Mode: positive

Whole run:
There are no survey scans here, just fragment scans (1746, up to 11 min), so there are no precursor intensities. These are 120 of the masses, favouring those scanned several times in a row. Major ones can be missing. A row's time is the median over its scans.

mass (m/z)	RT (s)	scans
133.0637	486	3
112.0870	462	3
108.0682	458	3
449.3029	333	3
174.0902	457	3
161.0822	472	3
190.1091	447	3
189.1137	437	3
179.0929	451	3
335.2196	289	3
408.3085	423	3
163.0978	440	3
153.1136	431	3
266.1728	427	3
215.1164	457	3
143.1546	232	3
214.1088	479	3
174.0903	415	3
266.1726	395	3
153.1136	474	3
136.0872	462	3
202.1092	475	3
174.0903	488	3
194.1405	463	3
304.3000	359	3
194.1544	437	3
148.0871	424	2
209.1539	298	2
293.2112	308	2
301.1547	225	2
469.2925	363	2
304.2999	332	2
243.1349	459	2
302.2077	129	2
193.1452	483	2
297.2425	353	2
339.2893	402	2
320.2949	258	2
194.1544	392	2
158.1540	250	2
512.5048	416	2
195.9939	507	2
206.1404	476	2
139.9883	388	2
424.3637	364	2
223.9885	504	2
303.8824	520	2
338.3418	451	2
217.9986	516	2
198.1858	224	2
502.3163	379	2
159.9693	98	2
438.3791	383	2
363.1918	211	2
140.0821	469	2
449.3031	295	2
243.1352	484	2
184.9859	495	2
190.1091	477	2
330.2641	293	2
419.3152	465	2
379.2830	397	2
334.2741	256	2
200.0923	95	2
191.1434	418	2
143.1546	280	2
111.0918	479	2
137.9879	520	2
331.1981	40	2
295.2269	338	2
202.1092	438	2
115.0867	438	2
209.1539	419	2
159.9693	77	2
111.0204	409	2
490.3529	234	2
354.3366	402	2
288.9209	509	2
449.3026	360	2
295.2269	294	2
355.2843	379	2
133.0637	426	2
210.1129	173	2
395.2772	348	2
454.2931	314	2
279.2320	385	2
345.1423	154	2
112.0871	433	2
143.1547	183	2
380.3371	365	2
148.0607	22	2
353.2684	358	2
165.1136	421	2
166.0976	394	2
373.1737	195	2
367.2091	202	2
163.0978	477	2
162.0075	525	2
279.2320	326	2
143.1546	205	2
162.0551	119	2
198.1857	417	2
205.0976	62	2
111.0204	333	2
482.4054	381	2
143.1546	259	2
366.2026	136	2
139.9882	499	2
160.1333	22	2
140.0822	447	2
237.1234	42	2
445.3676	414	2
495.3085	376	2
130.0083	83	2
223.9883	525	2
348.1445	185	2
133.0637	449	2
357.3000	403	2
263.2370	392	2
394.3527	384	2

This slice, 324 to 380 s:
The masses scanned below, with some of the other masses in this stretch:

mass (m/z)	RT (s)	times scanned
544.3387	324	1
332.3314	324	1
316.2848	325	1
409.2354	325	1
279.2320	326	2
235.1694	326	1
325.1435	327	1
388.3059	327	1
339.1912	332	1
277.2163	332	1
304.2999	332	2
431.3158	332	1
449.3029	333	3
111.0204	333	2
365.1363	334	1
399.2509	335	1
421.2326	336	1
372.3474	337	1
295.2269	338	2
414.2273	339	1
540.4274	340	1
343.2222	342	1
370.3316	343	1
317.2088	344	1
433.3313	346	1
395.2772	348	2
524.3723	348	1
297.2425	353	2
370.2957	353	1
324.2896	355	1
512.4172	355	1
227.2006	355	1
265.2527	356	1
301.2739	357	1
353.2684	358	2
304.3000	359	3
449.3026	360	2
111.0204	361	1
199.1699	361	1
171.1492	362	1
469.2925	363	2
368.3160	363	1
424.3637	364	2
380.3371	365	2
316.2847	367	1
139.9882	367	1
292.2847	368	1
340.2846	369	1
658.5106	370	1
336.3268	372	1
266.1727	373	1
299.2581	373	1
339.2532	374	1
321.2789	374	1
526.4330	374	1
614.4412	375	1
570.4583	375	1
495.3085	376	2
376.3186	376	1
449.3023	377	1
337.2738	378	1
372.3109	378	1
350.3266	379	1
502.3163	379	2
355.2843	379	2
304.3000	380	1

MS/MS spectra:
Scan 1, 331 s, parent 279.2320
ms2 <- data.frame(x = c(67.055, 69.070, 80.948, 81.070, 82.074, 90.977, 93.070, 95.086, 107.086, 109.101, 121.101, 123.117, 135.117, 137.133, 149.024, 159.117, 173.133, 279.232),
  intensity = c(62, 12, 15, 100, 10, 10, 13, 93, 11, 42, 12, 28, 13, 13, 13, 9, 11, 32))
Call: Composition C18H31O2+; not identified further. Class: Fatty Acyls.
Annotated peaks:
279.232 = precursor
137.133 = C10H17+ (C8H14O2 lost)
135.117 = C10H15+ (C8H16O2 lost)
123.117 = C9H15+ (C9H16O2 lost)
121.101 = C9H13+ (C9H18O2 lost)
109.101 = C8H13+ (C10H18O2 lost)
107.086 = C8H11+ (C10H20O2 lost)
95.086 = C7H11+ (C11H20O2 lost)
93.070 = C7H9+ (C11H22O2 lost)
81.070 = C6H9+ (C12H22O2 lost)
69.070 = C5H9+
67.055 = C5H7+

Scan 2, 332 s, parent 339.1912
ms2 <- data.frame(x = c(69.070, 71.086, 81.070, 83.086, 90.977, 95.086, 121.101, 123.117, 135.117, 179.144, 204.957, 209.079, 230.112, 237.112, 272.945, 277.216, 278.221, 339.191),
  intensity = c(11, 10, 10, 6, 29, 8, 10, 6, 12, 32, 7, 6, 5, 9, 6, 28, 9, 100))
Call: Fragments with one fitting formula: 135.117 C10H15+, 123.117 C9H15+, 121.101 C9H13+, 95.086 C7H11+, 83.086 C6H11+, 81.070 C6H9+, 71.086 C5H11+, 69.070 C5H9+. No confident formula. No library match.

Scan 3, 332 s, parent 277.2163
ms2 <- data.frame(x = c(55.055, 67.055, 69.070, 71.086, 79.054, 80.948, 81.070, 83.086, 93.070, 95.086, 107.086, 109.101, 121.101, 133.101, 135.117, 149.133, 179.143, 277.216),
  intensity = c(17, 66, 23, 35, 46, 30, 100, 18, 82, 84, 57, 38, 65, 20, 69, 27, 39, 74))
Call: Composition C18H29O2+; not identified further.
Annotated peaks:
277.216 = precursor
179.143 = C12H19O+ (C6H10O lost)
149.133 = C11H17+ (C7H12O2 lost)
135.117 = C10H15+ (C8H14O2 lost)
133.101 = C10H13+ (C8H16O2 lost)
121.101 = C9H13+ (C9H16O2 lost)
109.101 = C8H13+ (C10H16O2 lost)
107.086 = C8H11+ (C10H18O2 lost)
95.086 = C7H11+ (C11H18O2 lost)
93.070 = C7H9+ (C11H20O2 lost)
83.086 = C6H11+ (C12H18O2 lost)
81.070 = C6H9+ (C12H20O2 lost)
79.054 = C6H7+ (C12H22O2 lost)
71.086 = C5H11+
69.070 = C5H9+
67.055 = C5H7+
55.055 = C4H7+

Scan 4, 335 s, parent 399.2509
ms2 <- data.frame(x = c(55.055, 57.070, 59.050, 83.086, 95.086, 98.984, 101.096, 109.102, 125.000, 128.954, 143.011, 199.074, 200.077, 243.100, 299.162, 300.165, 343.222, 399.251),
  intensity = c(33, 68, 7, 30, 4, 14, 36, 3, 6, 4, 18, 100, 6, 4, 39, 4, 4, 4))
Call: [M+H]+ of C18H39O7P: Tri(butoxyethyl)phosphate, CCCCOCCOP(=O)(OCCOCCCC)OCCOCCCC. Class: Organic phosphoric acids and derivatives.
Possible structures for C18H39O7P [M+H]+ (probability):
Tri(butoxyethyl)phosphate, CCCCOCCOP(=O)(OCCOCCCC)OCCOCCCC: 96%
other: 4%
Annotated peaks:
399.251 = precursor
299.162 = C12H28O6P+ (C6H12O lost)
199.074 = C6H16O5P+
143.011 = C2H8O5P+
125.000 = C2H6O4P+
101.096 = C6H13O+
98.984 = H4O4P+
83.086 = C6H11+
59.050 = C3H7O+
57.070 = C4H9+
55.055 = C4H7+

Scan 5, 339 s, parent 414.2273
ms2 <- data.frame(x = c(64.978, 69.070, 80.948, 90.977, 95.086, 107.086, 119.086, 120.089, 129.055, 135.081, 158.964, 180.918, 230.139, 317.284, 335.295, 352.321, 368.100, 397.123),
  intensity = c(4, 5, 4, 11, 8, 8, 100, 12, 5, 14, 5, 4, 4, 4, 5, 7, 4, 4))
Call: Fragments with one fitting formula: 135.081 C9H11O+, 119.086 C9H11+, 107.086 C8H11+, 95.086 C7H11+. Candidate ion formulas, none certain: C24H32NO5+ 0.23. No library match.

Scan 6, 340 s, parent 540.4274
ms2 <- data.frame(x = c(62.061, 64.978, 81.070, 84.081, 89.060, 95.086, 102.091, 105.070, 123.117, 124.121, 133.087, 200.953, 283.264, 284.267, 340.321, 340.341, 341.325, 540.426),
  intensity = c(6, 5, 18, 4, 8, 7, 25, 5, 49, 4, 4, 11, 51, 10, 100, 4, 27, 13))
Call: C31H58NO6+; most likely C31H57NO6 as [M+H]+. No structure assigned. Class: Fatty Acyls.
Possible structures for C31H57NO6 [M+H]+ (probability):
CCCCCCCCCCCCCCCC(=O)OCCN1C(C)(C)CC(OC(=O)CCC(=O)O)CC1(C)C (in silico): 23%
other: 77%
Annotated peaks:
540.426 = precursor
340.321 = C21H42NO2+
283.264 = C18H35O2+
123.117 = C9H15+
105.070 = C8H9+
102.091 = C5H12NO+
95.086 = C7H11+
84.081 = C5H10N+
81.070 = C6H9+
62.061 = C2H8NO+

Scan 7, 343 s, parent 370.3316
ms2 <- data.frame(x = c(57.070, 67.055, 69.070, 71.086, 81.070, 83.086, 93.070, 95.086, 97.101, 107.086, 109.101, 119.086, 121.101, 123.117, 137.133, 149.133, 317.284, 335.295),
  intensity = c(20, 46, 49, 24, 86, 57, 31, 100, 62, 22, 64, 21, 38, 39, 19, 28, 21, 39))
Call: C22H44NO3+; most likely C22H43NO3 as [M+H]+. No structure assigned.
Annotated peaks:
335.295 = C22H39O2+ (H2O + NH3 lost)
317.284 = C22H37O+ (2 H2O + NH3 lost)
149.133 = C11H17+
137.133 = C10H17+
123.117 = C9H15+
121.101 = C9H13+
119.086 = C9H11+
109.101 = C8H13+
107.086 = C8H11+
97.101 = C7H13+
95.086 = C7H11+
93.070 = C7H9+
83.086 = C6H11+
81.070 = C6H9+
71.086 = C5H11+
69.070 = C5H9+
67.055 = C5H7+
57.070 = C4H9+

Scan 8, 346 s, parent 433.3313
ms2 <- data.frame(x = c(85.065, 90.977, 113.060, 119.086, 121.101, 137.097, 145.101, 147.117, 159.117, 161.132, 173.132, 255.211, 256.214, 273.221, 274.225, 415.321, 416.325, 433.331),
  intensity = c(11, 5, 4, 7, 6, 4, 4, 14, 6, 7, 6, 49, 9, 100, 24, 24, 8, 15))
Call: C27H45O4+; most likely C27H44O4 as [M+H]+. No structure assigned.
Annotated peaks:
433.331 = precursor
415.321 = C27H43O3+ (H2O lost)
273.221 = C19H29O+ (C8H16O3 lost)
255.211 = C19H27+ (C8H18O4 lost)
173.132 = C13H17+
161.132 = C12H17+
159.117 = C12H15+
147.117 = C11H15+
145.101 = C11H13+
121.101 = C9H13+
119.086 = C9H11+
113.060 = C6H9O2+
85.065 = C5H9O+

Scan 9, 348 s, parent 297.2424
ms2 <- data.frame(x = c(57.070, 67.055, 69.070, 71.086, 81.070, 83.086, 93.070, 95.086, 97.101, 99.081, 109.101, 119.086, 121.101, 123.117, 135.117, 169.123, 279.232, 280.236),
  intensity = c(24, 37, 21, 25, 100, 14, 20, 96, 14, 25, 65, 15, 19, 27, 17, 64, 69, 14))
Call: Composition C18H33O3+; not identified further.
Annotated peaks:
279.232 = C18H31O2+ (H2O lost)
169.123 = C10H17O2+ (C8H16O lost)
135.117 = C10H15+ (C8H18O3 lost)
123.117 = C9H15+ (C9H18O3 lost)
121.101 = C9H13+ (C9H20O3 lost)
119.086 = C9H11+
109.101 = C8H13+ (C10H20O3 lost)
99.081 = C6H11O+ (C12H22O2 lost)
97.101 = C7H13+
95.086 = C7H11+
93.070 = C7H9+
83.086 = C6H11+
81.070 = C6H9+
71.086 = C5H11+
69.070 = C5H9+
67.055 = C5H7+
57.070 = C4H9+

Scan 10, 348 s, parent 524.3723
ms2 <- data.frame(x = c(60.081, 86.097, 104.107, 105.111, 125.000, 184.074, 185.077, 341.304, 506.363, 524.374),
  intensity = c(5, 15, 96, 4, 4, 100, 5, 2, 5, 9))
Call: LPC 18:0, C26H54NO7P, [M+H]+; lysophosphatidylcholine by its class-specific fragments.
Annotated peaks:
524.374 = precursor
184.074 = C5H15NO4P+
104.107 = C5H14NO+
86.097 = C5H12N+
60.081 = C3H10N+

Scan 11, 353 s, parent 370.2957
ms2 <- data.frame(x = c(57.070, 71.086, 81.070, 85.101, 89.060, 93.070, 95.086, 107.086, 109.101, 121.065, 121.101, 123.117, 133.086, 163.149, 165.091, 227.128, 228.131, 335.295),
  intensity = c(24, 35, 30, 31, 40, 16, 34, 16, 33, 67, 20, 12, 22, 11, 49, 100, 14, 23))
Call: C21H40NO4+; most likely C21H36O4 as [M+NH4]+. No structure assigned.
Annotated peaks:
227.128 = C12H19O4+ (C9H21N lost)
165.091 = C10H13O2+
163.149 = C12H19+
123.117 = C9H15+
121.101 = C9H13+
121.065 = C8H9O+
109.101 = C8H13+
107.086 = C8H11+
95.086 = C7H11+
93.070 = C7H9+
85.101 = C6H13+
81.070 = C6H9+
71.086 = C5H11+
57.070 = C4H9+

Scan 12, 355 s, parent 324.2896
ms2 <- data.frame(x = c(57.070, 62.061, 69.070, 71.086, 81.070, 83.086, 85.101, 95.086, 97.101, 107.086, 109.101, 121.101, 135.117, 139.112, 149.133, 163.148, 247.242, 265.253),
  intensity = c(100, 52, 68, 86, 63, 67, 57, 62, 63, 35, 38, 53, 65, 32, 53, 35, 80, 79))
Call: N-acylethanolamine; NAE 18:2; C20H37NO2; [M+H]+. Double-bond position and branching are not determined.
Annotated peaks:
265.253 = C18H33O+ (C2H5NO lost)
247.242 = C18H31+ (C2H7NO2 lost)
163.148 = C12H19+ (C8H19NO2 lost)
149.133 = C11H17+ (C9H21NO2 lost)
139.112 = C9H15O+ (C11H23NO lost)
135.117 = C10H15+ (C10H23NO2 lost)
121.101 = C9H13+
109.101 = C8H13+
107.086 = C8H11+
97.101 = C7H13+
95.086 = C7H11+
85.101 = C6H13+
83.086 = C6H11+
81.070 = C6H9+
71.086 = C5H11+
69.070 = C5H9+
62.061 = C2H8NO+
57.070 = C4H9+

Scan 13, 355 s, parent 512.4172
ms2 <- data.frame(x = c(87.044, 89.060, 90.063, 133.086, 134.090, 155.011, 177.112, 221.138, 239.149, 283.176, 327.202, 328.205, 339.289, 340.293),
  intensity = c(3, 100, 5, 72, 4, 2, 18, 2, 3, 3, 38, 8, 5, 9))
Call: C26H58NO8+; most likely C26H54O8 as [M+NH4]+. No structure assigned.
Annotated peaks:
327.202 = C14H31O8+ (C12H27N lost)
177.112 = C8H17O4+
133.086 = C6H13O3+
89.060 = C4H9O2+

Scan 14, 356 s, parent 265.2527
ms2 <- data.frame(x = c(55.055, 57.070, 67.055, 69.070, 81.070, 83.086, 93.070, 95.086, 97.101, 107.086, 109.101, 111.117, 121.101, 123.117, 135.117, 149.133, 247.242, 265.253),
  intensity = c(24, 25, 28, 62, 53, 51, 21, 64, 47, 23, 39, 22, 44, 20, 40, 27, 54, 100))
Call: Composition C18H33O+; not identified further.
Annotated peaks:
265.253 = precursor
247.242 = C18H31+ (H2O lost)
149.133 = C11H17+ (C7H16O lost)
135.117 = C10H15+ (C8H18O lost)
123.117 = C9H15+ (C9H18O lost)
121.101 = C9H13+ (C9H20O lost)
111.117 = C8H15+ (C10H18O lost)
109.101 = C8H13+ (C10H20O lost)
107.086 = C8H11+ (C10H22O lost)
97.101 = C7H13+ (C11H20O lost)
95.086 = C7H11+ (C11H22O lost)
93.070 = C7H9+ (C11H24O lost)
83.086 = C6H11+ (C12H22O lost)
81.070 = C6H9+ (C12H24O lost)
69.070 = C5H9+ (C13H24O lost)
67.055 = C5H7+ (C13H26O lost)
57.070 = C4H9+
55.055 = C4H7+

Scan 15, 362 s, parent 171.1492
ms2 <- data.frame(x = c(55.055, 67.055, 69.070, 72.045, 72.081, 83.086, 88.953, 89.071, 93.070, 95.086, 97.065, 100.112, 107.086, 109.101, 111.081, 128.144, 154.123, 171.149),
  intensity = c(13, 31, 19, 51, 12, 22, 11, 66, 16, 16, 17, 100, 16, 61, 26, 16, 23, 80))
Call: C9H19N2O+; most likely C9H18N2O as [M+H]+. No structure assigned.
Annotated peaks:
171.149 = precursor
154.123 = C9H16NO+ (NH3 lost)
128.144 = C8H18N+ (HNCO lost)
111.081 = C7H11O+ (C2H8N2 lost)
109.101 = C8H13+ (CH6N2O lost)
107.086 = C8H11+
100.112 = C6H14N+ (C3H5NO lost)
97.065 = C6H9O+ (C3H10N2 lost)
95.086 = C7H11+ (C2H8N2O lost)
93.070 = C7H9+
89.071 = C3H9N2O+ (C6H10 lost)
83.086 = C6H11+ (C3H8N2O lost)
72.081 = C4H10N+ (C5H9NO lost)
72.045 = C3H6NO+ (C6H13N lost)
69.070 = C5H9+ (C4H10N2O lost)
67.055 = C5H7+ (C4H12N2O lost)
55.055 = C4H7+ (C5H12N2O lost)

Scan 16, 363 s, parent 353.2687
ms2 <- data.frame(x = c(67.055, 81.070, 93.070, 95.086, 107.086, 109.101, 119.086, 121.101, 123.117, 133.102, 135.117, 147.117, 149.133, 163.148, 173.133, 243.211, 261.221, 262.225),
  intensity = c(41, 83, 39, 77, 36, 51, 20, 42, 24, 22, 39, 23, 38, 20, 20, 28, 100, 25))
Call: Appears at about the same time as scan 11, and together they fit one molecule, C21H36O4, as [M+NH4]+ there and [M+H]+ here. [M+H]+ of MG 18:3, C21H36O4.
Annotated peaks:
261.221 = C18H29O+ (C3H8O3 lost)
243.211 = C18H27+
173.133 = C13H17+
163.148 = C12H19+ (C9H18O4 lost)
149.133 = C11H17+
147.117 = C11H15+
135.117 = C10H15+
133.102 = C10H13+
123.117 = C9H15+
121.101 = C9H13+
119.086 = C9H11+
109.101 = C8H13+
107.086 = C8H11+
95.086 = C7H11+
93.070 = C7H9+
81.070 = C6H9+
67.055 = C5H7+

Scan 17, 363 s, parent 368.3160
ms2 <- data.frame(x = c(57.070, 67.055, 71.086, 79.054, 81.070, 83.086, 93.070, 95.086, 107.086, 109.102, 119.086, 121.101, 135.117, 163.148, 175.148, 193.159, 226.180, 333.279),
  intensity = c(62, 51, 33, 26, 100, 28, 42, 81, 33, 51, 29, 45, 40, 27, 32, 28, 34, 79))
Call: C22H42NO3+; most likely C22H41NO3 as [M+H]+. No structure assigned.
Annotated peaks:
333.279 = C22H37O2+ (H2O + NH3 lost)
226.180 = C13H24NO2+ (C9H18O lost)
193.159 = C13H21O+ (C9H21NO2 lost)
175.148 = C13H19+
163.148 = C12H19+
135.117 = C10H15+
121.101 = C9H13+
119.086 = C9H11+
109.102 = C8H13+
107.086 = C8H11+
95.086 = C7H11+
93.070 = C7H9+
83.086 = C6H11+
81.070 = C6H9+
79.054 = C6H7+
71.086 = C5H11+
67.055 = C5H7+
57.070 = C4H9+

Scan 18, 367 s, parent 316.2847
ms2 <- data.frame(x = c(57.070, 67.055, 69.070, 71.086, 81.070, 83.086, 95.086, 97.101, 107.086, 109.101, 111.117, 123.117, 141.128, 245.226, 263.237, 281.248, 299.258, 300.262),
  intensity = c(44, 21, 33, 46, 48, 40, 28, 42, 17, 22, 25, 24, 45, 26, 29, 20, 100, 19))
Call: Composition C18H38NO3+; not identified further. Class: Fatty Acyls.
Annotated peaks:
299.258 = C18H35O3+ (NH3 lost)
281.248 = C18H33O2+ (H2O + NH3 lost)
263.237 = C18H31O+ (2 H2O + NH3 lost)
245.226 = C18H29+
141.128 = C9H17O+ (C9H21NO2 lost)
123.117 = C9H15+
111.117 = C8H15+
109.101 = C8H13+
107.086 = C8H11+
97.101 = C7H13+
95.086 = C7H11+
83.086 = C6H11+
81.070 = C6H9+
71.086 = C5H11+
69.070 = C5H9+
67.055 = C5H7+
57.070 = C4H9+

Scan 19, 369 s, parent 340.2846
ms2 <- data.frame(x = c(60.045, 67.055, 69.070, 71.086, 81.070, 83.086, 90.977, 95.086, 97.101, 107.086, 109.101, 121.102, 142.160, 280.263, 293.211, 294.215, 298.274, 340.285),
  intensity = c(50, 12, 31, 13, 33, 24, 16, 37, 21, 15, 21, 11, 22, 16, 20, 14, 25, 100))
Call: Composition C20H38NO3+; not identified further.
Annotated peaks:
340.285 = precursor
298.274 = C18H36NO2+ (C2H2O lost)
280.263 = C18H34NO+ (C2H4O2 lost)
142.160 = C9H20N+ (C11H18O3 lost)
121.102 = C9H13+
109.101 = C8H13+
107.086 = C8H11+
97.101 = C7H13+
95.086 = C7H11+
83.086 = C6H11+
81.070 = C6H9+
71.086 = C5H11+
69.070 = C5H9+
67.055 = C5H7+
60.045 = C2H6NO+

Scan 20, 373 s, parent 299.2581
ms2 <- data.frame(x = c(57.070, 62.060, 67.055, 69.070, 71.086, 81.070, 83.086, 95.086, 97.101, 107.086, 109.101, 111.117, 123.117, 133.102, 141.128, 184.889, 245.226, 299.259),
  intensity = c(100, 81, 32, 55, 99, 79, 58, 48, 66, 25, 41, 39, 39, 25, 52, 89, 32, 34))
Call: Composition C18H35O3+; not identified further.
Possible structures for C18H34O3 [M+H]+ (probability):
10-Oxooctadecanoic acid, CCCCCCCCC(=O)CCCCCCCCC(=O)O: 12%
FA 18:1+1O, CCCCCCCCC1OC1CCCCCCCC(=O)O: 7%
other: 81%
Annotated peaks:
299.259 = precursor
245.226 = C18H29+ (3 H2O lost)
141.128 = C9H17O+ (C9H18O2 lost)
133.102 = C10H13+
123.117 = C9H15+ (C9H20O3 lost)
111.117 = C8H15+ (C10H20O3 lost)
109.101 = C8H13+ (C10H22O3 lost)
107.086 = C8H11+
97.101 = C7H13+
95.086 = C7H11+
83.086 = C6H11+
81.070 = C6H9+
71.086 = C5H11+
69.070 = C5H9+
67.055 = C5H7+
57.070 = C4H9+

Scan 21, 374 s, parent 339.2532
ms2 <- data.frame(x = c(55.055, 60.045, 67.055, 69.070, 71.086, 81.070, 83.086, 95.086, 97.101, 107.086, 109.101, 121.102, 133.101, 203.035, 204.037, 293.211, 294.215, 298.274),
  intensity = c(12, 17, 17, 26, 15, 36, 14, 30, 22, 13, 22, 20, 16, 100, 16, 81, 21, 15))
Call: C20H35O4+; most likely C20H34O4 as [M+H]+. No structure assigned.
Annotated peaks:
293.211 = C18H29O3+ (C2H6O lost)
133.101 = C10H13+
121.102 = C9H13+
109.101 = C8H13+
107.086 = C8H11+
97.101 = C7H13+
95.086 = C7H11+
83.086 = C6H11+
81.070 = C6H9+
71.086 = C5H11+
69.070 = C5H9+
67.055 = C5H7+
55.055 = C4H7+

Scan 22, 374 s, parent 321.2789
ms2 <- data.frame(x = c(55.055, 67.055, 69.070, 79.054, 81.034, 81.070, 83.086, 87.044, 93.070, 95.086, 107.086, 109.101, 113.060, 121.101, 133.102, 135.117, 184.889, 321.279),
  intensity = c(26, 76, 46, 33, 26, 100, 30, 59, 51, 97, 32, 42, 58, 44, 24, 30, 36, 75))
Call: Composition C21H37O2+; not identified further.
Annotated peaks:
321.279 = precursor
135.117 = C10H15+ (C11H22O2 lost)
133.102 = C10H13+ (C11H24O2 lost)
121.101 = C9H13+
113.060 = C6H9O2+
109.101 = C8H13+
107.086 = C8H11+
95.086 = C7H11+
93.070 = C7H9+
87.044 = C4H7O2+
83.086 = C6H11+
81.070 = C6H9+
81.034 = C5H5O+
79.054 = C6H7+
69.070 = C5H9+
67.055 = C5H7+
55.055 = C4H7+

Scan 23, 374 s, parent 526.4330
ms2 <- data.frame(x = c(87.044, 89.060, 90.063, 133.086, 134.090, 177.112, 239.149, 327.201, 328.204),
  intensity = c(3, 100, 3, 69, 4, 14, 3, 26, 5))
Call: C27H60NO8+; most likely C27H56O8 as [M+NH4]+. No structure assigned.
Possible structures for C27H56O8 [M+NH4]+ (probability):
CCCCCCCCCCCCCOCCOCCOCCOCCOCCOCCOCCO: 19%
CCCCCCCCCCCC(C)OCCOCCOCCOCCOCCOCCOCCO (in silico): 10%
other: 71%
Annotated peaks:
327.201 = C14H31O8+ (C13H29N lost)

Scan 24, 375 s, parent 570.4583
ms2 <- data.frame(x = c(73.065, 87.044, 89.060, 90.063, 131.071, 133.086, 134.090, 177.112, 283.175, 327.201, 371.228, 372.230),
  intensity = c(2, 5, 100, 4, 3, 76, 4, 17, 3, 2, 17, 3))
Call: C29H64NO9+; most likely C29H60O9 as [M+NH4]+. No structure assigned.
Possible structures for C29H60O9 [M+NH4]+ (probability):
CCCCCCCCCCCC(C)OCCOCCOCCOCCOCCOCCOCCOCCO: 26%
CCCCCCCCCCCCCOCCOCCOCCOCCOCCOCCOCCOCCO: 14%
CCCCCCCCCCC(CC)OCCOCCOCCOCCOCCOCCOCCOCCO (in silico): 4%
CCCCCCC(CCCCCC)OCCOCCOCCOCCOCCOCCOCCOCCO (in silico): 3%
other: 53%
Annotated peaks:
371.228 = C16H35O9+ (C13H29N lost)
177.112 = C8H17O4+
133.086 = C6H13O3+
89.060 = C4H9O2+
87.044 = C4H7O2+

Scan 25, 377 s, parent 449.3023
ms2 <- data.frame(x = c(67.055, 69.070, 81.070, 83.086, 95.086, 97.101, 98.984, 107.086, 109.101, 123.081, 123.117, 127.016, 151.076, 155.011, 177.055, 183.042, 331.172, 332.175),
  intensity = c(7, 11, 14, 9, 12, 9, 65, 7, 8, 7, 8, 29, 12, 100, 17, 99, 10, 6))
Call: A weak lead: LPA O-20:2, C23H45O6P, [M+H]+.
Annotated peaks:
183.042 = C5H12O5P+
177.055 = C10H9O3+
155.011 = C3H8O5P+
151.076 = C9H11O2+
127.016 = C2H8O4P+
123.117 = C9H15+
123.081 = C8H11O+
109.101 = C8H13+
107.086 = C8H11+
98.984 = H4O4P+
97.101 = C7H13+
95.086 = C7H11+
83.086 = C6H11+
81.070 = C6H9+
69.070 = C5H9+
67.055 = C5H7+

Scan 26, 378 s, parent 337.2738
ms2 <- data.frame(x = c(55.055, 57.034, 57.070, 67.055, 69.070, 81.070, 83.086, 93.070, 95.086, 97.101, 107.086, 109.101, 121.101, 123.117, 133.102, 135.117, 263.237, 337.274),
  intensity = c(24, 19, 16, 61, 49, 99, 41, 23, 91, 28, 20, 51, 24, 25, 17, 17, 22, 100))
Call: Composition C21H37O3+; not identified further.
Annotated peaks:
337.274 = precursor
263.237 = C18H31O+ (C3H6O2 lost)
135.117 = C10H15+
133.102 = C10H13+
123.117 = C9H15+
121.101 = C9H13+
109.101 = C8H13+
107.086 = C8H11+
97.101 = C7H13+
95.086 = C7H11+
93.070 = C7H9+
83.086 = C6H11+
81.070 = C6H9+
69.070 = C5H9+
67.055 = C5H7+
57.070 = C4H9+
57.034 = C3H5O+
55.055 = C4H7+

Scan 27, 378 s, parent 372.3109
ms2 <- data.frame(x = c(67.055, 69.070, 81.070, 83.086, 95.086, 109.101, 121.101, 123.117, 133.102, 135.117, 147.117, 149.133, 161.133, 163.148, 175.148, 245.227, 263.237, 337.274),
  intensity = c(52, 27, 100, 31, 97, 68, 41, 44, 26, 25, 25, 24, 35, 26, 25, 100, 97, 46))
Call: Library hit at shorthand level: MG 18:2 | C21H38O4 | [M+NH4]+. The chain is known only by its carbons and double bonds.
Annotated peaks:
337.274 = C21H37O3+ (H2O + NH3 lost)
263.237 = C18H31O+
245.227 = C18H29+
175.148 = C13H19+
163.148 = C12H19+
161.133 = C12H17+
149.133 = C11H17+
147.117 = C11H15+
135.117 = C10H15+
133.102 = C10H13+
123.117 = C9H15+
121.101 = C9H13+
109.101 = C8H13+
95.086 = C7H11+
83.086 = C6H11+
81.070 = C6H9+

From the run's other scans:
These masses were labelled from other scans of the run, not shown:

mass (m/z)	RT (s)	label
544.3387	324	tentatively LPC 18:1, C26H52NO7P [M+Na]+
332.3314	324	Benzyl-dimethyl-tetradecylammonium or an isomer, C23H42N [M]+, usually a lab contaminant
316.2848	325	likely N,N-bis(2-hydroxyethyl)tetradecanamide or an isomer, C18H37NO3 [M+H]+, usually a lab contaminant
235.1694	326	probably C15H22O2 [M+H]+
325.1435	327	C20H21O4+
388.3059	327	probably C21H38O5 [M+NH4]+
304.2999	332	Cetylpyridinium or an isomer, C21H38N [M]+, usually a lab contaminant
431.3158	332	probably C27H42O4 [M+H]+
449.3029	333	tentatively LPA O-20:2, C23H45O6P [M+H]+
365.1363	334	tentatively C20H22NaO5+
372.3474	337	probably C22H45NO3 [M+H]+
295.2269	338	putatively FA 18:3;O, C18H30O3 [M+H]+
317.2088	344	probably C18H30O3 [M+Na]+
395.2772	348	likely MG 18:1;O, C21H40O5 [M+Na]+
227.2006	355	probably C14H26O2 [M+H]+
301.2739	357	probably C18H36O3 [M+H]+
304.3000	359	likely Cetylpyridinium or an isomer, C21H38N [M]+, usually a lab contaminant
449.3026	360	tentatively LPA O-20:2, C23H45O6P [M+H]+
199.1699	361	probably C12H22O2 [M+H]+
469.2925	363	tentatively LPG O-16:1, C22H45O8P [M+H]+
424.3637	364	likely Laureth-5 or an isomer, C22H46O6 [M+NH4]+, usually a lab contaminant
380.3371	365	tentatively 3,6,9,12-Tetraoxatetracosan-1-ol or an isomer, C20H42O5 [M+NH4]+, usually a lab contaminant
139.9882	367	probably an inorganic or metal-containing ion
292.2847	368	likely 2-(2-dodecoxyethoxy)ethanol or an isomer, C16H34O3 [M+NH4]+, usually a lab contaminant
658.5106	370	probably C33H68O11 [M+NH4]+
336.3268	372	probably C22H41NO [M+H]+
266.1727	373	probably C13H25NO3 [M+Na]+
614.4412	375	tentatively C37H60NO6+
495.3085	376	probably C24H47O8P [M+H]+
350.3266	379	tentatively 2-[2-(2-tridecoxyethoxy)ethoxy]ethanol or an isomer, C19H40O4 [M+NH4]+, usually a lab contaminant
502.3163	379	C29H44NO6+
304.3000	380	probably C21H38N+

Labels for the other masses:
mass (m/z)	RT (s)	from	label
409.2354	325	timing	probably [M+K]+ of the molecule that gives 388.3059 (C21H38O5)
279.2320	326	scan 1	C18H31O2+
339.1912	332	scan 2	unassigned
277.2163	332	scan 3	C18H29O2+
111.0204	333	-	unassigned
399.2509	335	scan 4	Tri(butoxyethyl)phosphate, C18H39O7P [M+H]+, usually a lab contaminant
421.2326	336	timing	probably [M+Na]+ of the molecule that gives 399.2509 (Tri(butoxyethyl)phosphate), usually a lab contaminant
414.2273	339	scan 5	unassigned
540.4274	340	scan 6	probably C31H57NO6 [M+H]+
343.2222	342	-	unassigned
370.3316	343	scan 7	probably C22H43NO3 [M+H]+
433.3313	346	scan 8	probably C27H44O4 [M+H]+
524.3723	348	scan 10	LPC 18:0, C26H54NO7P [M+H]+
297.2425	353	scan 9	C18H33O3+
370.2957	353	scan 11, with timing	probably [M+NH4]+ of the molecule that gives 353.2684 (MG 18:3)
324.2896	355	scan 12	NAE 18:2, C20H37NO2 [M+H]+
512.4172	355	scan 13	probably C26H54O8 [M+NH4]+, in a PEG-type series, so probably a contaminant
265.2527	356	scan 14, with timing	probably [M+H-2H2O]+ of the molecule that gives 301.2739 (C18H36O3)
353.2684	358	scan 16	MG 18:3, C21H36O4 [M+H]+
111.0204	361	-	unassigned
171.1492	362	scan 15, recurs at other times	probably C9H18N2O [M+H]+ (perhaps background, or a peak's tail)
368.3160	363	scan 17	probably C22H41NO3 [M+H]+
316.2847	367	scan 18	C18H38NO3+
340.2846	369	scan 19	C20H38NO3+
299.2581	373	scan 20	C18H35O3+
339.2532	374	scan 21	probably C20H34O4 [M+H]+
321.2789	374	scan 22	C21H37O2+
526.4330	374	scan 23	probably C27H56O8 [M+NH4]+, in a PEG-type series, so probably a contaminant
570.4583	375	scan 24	probably C29H60O9 [M+NH4]+, in a PEG-type series, so probably a contaminant
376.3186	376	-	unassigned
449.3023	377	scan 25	tentatively LPA O-20:2, C23H45O6P [M+H]+
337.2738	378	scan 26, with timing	probably [M+H-H2O]+ of the molecule that gives 372.3109 (putatively MG 18:2)
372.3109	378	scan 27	putatively MG 18:2, C21H38O4 [M+NH4]+
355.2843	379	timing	probably [M+H]+ of the molecule that gives 372.3109 (putatively MG 18:2)

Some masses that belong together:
- At 327 s, 2 masses probably come from one molecule, C21H38O5: 388.3059 [M+NH4]+ and 409.2354 [M+K]+.
- At 335 s, 2 masses probably come from one molecule, Tri(butoxyethyl)phosphate (C18H39O7P), usually a lab contaminant: 399.2509 [M+H]+ and 421.2326 [M+Na]+.
- At 357 s, 2 masses probably come from one molecule, C18H36O3: 301.2739 [M+H]+ and 265.2527 [M+H-2H2O]+.
- At 358 s, 2 masses probably come from one molecule, MG 18:3 (C21H36O4): 353.2684 [M+H]+ and 370.2957 [M+NH4]+.
- At 378 s, 3 masses probably come from one molecule, putatively MG 18:2 (C21H38O4): 372.3109 [M+NH4]+, 355.2843 [M+H]+ and 337.2738 [M+H-H2O]+.